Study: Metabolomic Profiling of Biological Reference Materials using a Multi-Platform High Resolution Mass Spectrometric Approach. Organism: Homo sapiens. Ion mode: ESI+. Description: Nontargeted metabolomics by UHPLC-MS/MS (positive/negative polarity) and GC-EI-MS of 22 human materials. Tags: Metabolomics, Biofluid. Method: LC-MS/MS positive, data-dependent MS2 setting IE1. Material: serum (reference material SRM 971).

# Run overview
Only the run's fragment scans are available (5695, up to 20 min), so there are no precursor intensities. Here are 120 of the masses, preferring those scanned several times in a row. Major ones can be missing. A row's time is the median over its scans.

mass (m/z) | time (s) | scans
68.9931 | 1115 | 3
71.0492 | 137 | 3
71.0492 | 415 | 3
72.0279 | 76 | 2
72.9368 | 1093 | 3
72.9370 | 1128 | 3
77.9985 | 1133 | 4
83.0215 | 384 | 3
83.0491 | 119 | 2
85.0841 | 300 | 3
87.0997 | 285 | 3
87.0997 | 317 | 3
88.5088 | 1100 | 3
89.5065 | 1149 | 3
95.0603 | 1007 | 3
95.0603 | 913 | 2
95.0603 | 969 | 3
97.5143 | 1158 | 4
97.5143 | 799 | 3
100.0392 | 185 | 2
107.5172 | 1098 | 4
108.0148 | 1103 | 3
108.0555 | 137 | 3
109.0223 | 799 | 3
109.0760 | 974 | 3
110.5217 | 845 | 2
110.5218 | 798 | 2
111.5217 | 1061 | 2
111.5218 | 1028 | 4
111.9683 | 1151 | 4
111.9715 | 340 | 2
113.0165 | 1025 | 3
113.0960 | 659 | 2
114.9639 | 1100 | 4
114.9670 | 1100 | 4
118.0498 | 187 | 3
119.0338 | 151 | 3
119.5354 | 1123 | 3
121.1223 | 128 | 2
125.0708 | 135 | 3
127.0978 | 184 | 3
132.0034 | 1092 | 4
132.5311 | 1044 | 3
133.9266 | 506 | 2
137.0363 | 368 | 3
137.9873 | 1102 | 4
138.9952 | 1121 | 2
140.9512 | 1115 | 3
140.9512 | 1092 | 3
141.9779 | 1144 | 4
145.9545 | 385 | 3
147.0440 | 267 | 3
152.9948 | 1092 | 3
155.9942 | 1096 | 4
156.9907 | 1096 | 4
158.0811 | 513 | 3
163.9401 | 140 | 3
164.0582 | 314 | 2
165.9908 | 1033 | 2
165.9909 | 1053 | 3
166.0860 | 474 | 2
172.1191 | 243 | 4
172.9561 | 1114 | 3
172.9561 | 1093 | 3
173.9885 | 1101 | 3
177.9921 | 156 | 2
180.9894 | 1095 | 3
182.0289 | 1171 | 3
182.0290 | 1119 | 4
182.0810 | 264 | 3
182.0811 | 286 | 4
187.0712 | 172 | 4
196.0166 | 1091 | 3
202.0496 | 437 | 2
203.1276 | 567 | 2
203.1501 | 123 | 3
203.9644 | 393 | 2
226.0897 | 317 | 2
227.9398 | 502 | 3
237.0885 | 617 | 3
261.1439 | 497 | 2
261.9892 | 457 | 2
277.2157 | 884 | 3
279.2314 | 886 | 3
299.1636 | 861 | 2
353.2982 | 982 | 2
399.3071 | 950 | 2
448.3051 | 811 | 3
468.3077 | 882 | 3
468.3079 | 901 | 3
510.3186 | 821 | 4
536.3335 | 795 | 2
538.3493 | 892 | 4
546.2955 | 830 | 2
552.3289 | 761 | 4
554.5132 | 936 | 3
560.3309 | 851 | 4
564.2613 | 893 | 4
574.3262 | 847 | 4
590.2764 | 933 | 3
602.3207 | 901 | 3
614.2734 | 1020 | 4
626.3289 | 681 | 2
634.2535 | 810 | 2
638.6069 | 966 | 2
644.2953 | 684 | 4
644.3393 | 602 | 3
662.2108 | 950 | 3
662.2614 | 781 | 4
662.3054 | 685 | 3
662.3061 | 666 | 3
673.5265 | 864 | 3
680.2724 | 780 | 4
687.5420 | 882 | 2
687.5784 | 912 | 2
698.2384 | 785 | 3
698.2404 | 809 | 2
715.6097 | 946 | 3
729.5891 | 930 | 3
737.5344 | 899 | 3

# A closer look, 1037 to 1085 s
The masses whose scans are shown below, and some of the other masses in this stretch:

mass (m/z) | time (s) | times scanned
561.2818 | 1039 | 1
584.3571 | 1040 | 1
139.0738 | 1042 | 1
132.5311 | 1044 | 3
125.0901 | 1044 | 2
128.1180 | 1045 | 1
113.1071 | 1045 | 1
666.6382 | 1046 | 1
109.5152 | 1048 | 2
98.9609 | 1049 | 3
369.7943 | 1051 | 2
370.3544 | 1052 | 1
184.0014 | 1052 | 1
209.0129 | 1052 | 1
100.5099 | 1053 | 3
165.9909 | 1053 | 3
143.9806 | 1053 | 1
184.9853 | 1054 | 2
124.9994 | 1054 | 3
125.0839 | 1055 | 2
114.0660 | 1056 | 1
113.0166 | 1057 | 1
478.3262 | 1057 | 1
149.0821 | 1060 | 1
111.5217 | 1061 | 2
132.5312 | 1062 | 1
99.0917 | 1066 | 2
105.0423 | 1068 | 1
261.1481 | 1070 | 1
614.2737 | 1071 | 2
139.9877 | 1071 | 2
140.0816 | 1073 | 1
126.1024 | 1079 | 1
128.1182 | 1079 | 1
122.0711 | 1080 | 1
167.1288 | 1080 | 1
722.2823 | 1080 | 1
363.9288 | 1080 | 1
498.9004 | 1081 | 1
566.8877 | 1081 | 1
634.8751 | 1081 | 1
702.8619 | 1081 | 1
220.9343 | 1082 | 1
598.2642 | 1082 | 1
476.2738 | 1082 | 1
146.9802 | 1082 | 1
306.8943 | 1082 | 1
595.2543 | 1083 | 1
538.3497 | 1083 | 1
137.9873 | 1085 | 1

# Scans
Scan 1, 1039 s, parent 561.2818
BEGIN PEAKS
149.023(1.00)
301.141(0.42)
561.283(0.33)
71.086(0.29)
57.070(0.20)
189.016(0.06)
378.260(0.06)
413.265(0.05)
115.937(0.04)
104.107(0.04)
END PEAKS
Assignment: By mass alone: 71.086 C5H11+, 57.070 C4H9+.

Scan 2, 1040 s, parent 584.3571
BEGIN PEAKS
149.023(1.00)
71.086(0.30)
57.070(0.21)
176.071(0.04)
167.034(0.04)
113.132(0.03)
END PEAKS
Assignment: By mass alone: 71.086 C5H11+, 57.070 C4H9+.

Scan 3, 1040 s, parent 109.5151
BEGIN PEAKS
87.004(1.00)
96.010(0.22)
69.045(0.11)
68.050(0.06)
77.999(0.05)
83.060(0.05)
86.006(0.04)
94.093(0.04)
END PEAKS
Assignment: Not annotated.

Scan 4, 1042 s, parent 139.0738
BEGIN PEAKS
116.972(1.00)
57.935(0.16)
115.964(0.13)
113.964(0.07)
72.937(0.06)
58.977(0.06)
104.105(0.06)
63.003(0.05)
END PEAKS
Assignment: Likely inorganic or metal-containing ion.

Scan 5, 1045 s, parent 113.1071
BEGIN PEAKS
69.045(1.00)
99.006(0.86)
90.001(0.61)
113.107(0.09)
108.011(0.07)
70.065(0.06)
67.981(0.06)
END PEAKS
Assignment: Likely formula C6H12N2 ([M+H]+, ion C6H13N2+).

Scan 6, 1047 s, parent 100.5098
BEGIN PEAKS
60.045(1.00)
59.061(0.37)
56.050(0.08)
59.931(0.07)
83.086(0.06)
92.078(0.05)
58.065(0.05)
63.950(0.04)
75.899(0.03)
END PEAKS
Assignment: Unassigned.

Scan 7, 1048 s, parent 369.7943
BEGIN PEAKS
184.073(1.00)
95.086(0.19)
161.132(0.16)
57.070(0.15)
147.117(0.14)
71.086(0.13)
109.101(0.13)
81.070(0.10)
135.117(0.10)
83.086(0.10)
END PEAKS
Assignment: By mass alone: 161.132 C12H17+, 147.117 C11H15+, 135.117 C10H15+, 109.101 C8H13+, 95.086 C7H11+, 83.086 C6H11+, 81.070 C6H9+, 71.086 C5H11+, 57.070 C4H9+.

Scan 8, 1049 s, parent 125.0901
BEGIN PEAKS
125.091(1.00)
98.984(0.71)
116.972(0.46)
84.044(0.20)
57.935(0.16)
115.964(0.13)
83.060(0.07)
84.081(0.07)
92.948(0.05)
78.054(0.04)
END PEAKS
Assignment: Unassigned.

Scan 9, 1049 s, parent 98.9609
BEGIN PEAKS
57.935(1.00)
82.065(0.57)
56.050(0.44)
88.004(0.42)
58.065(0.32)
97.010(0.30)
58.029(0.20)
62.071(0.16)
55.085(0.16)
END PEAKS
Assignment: Unknown.

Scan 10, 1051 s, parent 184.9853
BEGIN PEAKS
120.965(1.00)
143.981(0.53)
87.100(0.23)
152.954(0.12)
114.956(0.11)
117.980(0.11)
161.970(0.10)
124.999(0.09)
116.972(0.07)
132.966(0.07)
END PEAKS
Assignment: Likely inorganic or metal-containing ion.

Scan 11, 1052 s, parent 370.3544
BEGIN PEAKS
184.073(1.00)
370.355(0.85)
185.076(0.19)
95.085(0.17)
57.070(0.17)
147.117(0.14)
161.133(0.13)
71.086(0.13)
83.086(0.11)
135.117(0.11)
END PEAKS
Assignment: By mass alone: 161.133 C12H17+, 147.117 C11H15+, 135.117 C10H15+, 95.085 C7H11+, 83.086 C6H11+, 71.086 C5H11+, 57.070 C4H9+.

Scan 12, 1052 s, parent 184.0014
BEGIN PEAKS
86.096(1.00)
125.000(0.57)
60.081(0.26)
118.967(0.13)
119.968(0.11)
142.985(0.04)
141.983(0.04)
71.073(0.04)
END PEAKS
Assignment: Likely inorganic or metal-containing ion. A better scan would help confirm this.

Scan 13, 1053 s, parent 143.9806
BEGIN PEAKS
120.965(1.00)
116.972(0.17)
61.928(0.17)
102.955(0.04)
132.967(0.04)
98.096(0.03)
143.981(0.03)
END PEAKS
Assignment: Likely inorganic or metal-containing ion.

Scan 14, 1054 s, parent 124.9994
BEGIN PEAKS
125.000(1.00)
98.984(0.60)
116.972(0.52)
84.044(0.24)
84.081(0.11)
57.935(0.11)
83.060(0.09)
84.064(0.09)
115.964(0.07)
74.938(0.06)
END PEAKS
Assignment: Likely inorganic or metal-containing ion. A better scan would help confirm this.

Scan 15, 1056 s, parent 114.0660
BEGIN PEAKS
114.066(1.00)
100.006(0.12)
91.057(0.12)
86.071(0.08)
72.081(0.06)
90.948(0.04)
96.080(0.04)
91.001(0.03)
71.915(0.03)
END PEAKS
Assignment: Ion formula C4H8N3O+; adduct and structure open. A better scan would help confirm this.

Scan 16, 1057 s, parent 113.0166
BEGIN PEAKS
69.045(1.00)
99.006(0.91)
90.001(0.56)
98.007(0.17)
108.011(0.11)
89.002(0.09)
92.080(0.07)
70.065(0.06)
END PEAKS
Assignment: Unknown.

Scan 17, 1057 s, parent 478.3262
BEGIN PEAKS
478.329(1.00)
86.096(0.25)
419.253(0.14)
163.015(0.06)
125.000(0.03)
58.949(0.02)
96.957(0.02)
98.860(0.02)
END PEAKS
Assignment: [M+H-H2O]+ of LPC 16:0, C24H50NO7P.
Peak assignments: 478.329: C24H49NO6P+ precursor | 163.015: C5H8O4P+ | 125.000: C2H6O4P+ | 86.096: C5H12N+

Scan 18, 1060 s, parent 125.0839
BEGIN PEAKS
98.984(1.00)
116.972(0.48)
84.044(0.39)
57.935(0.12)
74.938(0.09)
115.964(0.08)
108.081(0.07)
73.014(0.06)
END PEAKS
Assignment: By mass alone: 108.081 C7H10N+, 84.044 C4H6NO+. Often a marker: 84.044 (glutamate or glutamine fragment); isomers are possible.

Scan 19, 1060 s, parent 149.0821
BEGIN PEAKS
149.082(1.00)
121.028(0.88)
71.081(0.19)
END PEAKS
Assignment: Ion formula C7H9N4+; adduct and structure open. A better scan would help confirm this.

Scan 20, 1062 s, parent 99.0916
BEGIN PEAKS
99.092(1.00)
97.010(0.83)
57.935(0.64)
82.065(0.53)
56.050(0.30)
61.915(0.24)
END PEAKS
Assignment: Ion formula C5H11N2+; adduct and structure open.

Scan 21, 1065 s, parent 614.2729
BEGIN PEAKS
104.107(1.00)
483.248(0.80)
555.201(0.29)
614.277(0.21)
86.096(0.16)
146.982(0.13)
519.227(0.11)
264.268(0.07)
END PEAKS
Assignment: Losses from the precursor: C3H9N to 555.201. By mass alone: 104.107 C5H14NO+, 86.096 C5H12N+. Often a marker: 104.107 (choline), 86.096 (leucine or isoleucine immonium); isomers are possible.

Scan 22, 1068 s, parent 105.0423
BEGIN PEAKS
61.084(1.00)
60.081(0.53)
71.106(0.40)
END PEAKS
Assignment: Ion formula C4H6N2Na+; adduct and structure open. This ion alone may not settle the call.

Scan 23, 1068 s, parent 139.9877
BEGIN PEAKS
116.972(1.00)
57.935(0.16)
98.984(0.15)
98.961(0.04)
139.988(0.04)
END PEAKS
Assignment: Likely inorganic or metal-containing ion.

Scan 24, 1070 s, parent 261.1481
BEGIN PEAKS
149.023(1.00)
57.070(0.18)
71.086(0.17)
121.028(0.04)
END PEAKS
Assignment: Ion formula C16H21O3+; adduct and structure open.
Peak assignments: 149.023: C8H5O3+ | 71.086: C5H11+ | 57.070: C4H9+

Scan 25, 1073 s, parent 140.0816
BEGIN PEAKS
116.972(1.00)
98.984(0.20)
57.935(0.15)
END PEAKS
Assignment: Likely formula C6H9N3O ([M+H]+, ion C6H10N3O+). Some main peaks are unassigned, so the spectrum may be mixed.

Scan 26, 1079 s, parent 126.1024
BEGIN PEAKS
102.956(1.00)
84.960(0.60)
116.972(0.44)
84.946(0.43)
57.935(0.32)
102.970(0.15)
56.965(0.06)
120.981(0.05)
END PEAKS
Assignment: Likely formula C6H11N3 ([M+H]+, ion C6H12N3+). Some main peaks are unassigned, so the spectrum may be mixed.

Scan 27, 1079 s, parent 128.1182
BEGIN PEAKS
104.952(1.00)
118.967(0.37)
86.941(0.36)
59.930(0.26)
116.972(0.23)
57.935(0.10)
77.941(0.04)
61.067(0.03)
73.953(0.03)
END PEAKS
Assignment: Tentative composition C6H14N3+. Some main peaks are unassigned, so the spectrum may be mixed.

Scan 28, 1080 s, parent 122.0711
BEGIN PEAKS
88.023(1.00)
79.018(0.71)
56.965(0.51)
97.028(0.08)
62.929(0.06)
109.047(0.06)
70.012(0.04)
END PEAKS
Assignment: Ion formula C6H8N3+; adduct and structure open. A better scan would help confirm this. Some main peaks are unassigned, so the spectrum may be mixed.

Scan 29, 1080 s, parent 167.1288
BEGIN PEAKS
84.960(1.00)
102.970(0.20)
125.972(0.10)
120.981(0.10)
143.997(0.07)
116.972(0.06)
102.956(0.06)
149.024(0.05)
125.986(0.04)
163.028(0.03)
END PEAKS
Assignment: Tentative composition C8H15N4+. This ion alone may not settle the call. Some main peaks are unassigned, so the spectrum may be mixed.

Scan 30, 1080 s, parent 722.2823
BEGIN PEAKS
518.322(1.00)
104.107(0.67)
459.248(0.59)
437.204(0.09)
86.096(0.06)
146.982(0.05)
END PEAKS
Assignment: By mass alone: 104.107 C5H14NO+, 86.096 C5H12N+. Often a marker: 104.107 (choline); isomers are possible.

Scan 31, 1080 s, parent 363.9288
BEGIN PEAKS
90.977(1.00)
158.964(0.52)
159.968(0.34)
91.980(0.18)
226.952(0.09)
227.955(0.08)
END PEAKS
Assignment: Likely inorganic or metal-containing ion.

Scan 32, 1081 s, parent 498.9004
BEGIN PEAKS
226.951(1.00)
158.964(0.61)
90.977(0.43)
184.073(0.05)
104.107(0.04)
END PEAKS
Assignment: Likely salt cluster ion.

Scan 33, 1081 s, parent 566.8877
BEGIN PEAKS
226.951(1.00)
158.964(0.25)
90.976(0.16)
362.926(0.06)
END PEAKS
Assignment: Likely salt cluster ion.

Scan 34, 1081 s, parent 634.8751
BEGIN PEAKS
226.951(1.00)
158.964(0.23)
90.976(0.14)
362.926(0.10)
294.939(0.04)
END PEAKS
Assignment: Likely salt cluster ion.

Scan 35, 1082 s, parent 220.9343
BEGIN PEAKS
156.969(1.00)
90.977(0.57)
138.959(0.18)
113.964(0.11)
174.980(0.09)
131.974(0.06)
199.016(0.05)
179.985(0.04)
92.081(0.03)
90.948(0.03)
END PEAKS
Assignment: Likely inorganic or metal-containing ion.

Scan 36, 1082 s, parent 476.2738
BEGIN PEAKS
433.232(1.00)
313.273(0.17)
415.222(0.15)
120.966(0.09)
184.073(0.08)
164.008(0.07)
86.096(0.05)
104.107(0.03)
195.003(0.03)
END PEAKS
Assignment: C21H44NO7P, seen as [M+Na]+: LPE 16:0.
Peak assignments: 433.232: C19H39NaO7P+ (loss of C2H5N) | 415.222: C19H37NaO6P+ (loss of C2H7NO) | 313.273: C19H37O3+ | 195.003: C3H9NaO6P+ | 164.008: C2H8NNaO4P+

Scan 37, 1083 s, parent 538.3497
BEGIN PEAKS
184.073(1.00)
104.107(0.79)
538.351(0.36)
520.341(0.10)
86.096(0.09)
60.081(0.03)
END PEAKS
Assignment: [M+H]+ of LPC 18:1;O, C26H52NO8P.
Peak assignments: 538.351: C26H53NO8P+ precursor | 520.341: C26H51NO7P+ (loss of H2O) | 184.073: C5H15NO4P+ | 104.107: C5H14NO+ | 86.096: C5H12N+

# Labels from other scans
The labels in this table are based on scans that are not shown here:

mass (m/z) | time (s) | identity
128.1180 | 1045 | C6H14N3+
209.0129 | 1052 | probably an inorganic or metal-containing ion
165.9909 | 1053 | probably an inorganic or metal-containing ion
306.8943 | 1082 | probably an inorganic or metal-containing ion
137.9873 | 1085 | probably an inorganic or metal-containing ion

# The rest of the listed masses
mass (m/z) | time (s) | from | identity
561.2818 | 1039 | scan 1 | unknown
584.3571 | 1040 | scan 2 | unknown
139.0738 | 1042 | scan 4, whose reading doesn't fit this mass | unknown
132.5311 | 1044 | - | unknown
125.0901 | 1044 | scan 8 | unknown
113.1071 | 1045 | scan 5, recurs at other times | probably C6H12N2 [M+H]+ (perhaps background, or a peak's tail)
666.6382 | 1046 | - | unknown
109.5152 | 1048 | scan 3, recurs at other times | unknown (perhaps background, or a peak's tail)
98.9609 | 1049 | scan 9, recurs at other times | unknown (perhaps background, or a peak's tail)
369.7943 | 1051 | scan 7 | unknown
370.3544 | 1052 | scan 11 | unknown
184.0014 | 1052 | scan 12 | probably an inorganic or metal-containing ion
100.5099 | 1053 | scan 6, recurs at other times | unknown (perhaps background, or a peak's tail)
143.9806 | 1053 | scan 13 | probably an inorganic or metal-containing ion
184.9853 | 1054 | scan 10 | probably an inorganic or metal-containing ion
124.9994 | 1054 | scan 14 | probably an inorganic or metal-containing ion
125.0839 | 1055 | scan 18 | unknown
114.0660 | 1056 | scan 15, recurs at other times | probably C4H8N3O+ (perhaps background, or a peak's tail)
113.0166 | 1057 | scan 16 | unknown
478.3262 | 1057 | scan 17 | LPC 16:0, C24H50NO7P [M+H-H2O]+
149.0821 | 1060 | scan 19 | probably C7H9N4+
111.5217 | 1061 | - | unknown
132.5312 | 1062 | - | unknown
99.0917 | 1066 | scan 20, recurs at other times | probably C5H11N2+ (perhaps background, or a peak's tail)
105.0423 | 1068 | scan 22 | probably C4H6N2Na+
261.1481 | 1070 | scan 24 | C16H21O3+
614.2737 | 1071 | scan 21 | unknown
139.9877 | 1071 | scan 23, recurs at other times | probably an inorganic or metal-containing ion (perhaps background, or a peak's tail)
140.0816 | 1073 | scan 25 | probably C6H9N3O [M+H]+ (the spectrum may be mixed)
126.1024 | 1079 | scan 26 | probably C6H11N3 [M+H]+ (the spectrum may be mixed)
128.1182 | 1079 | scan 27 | tentatively C6H14N3+ (the spectrum may be mixed)
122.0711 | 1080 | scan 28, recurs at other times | probably C6H8N3+ (the spectrum may be mixed) (perhaps background, or a peak's tail)
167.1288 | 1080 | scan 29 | tentatively C8H15N4+ (the spectrum may be mixed)
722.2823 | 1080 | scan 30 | unknown
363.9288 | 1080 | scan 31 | probably an inorganic or metal-containing ion
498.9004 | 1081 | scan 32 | probably a salt cluster ion
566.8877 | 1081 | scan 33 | probably a salt cluster ion
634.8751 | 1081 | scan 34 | probably a salt cluster ion
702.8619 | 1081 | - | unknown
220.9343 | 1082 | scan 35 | probably an inorganic or metal-containing ion
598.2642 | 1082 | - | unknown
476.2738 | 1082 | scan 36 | putatively LPE 16:0, C21H44NO7P [M+Na]+
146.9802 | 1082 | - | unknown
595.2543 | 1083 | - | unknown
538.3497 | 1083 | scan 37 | LPC 18:1;O, C26H52NO8P [M+H]+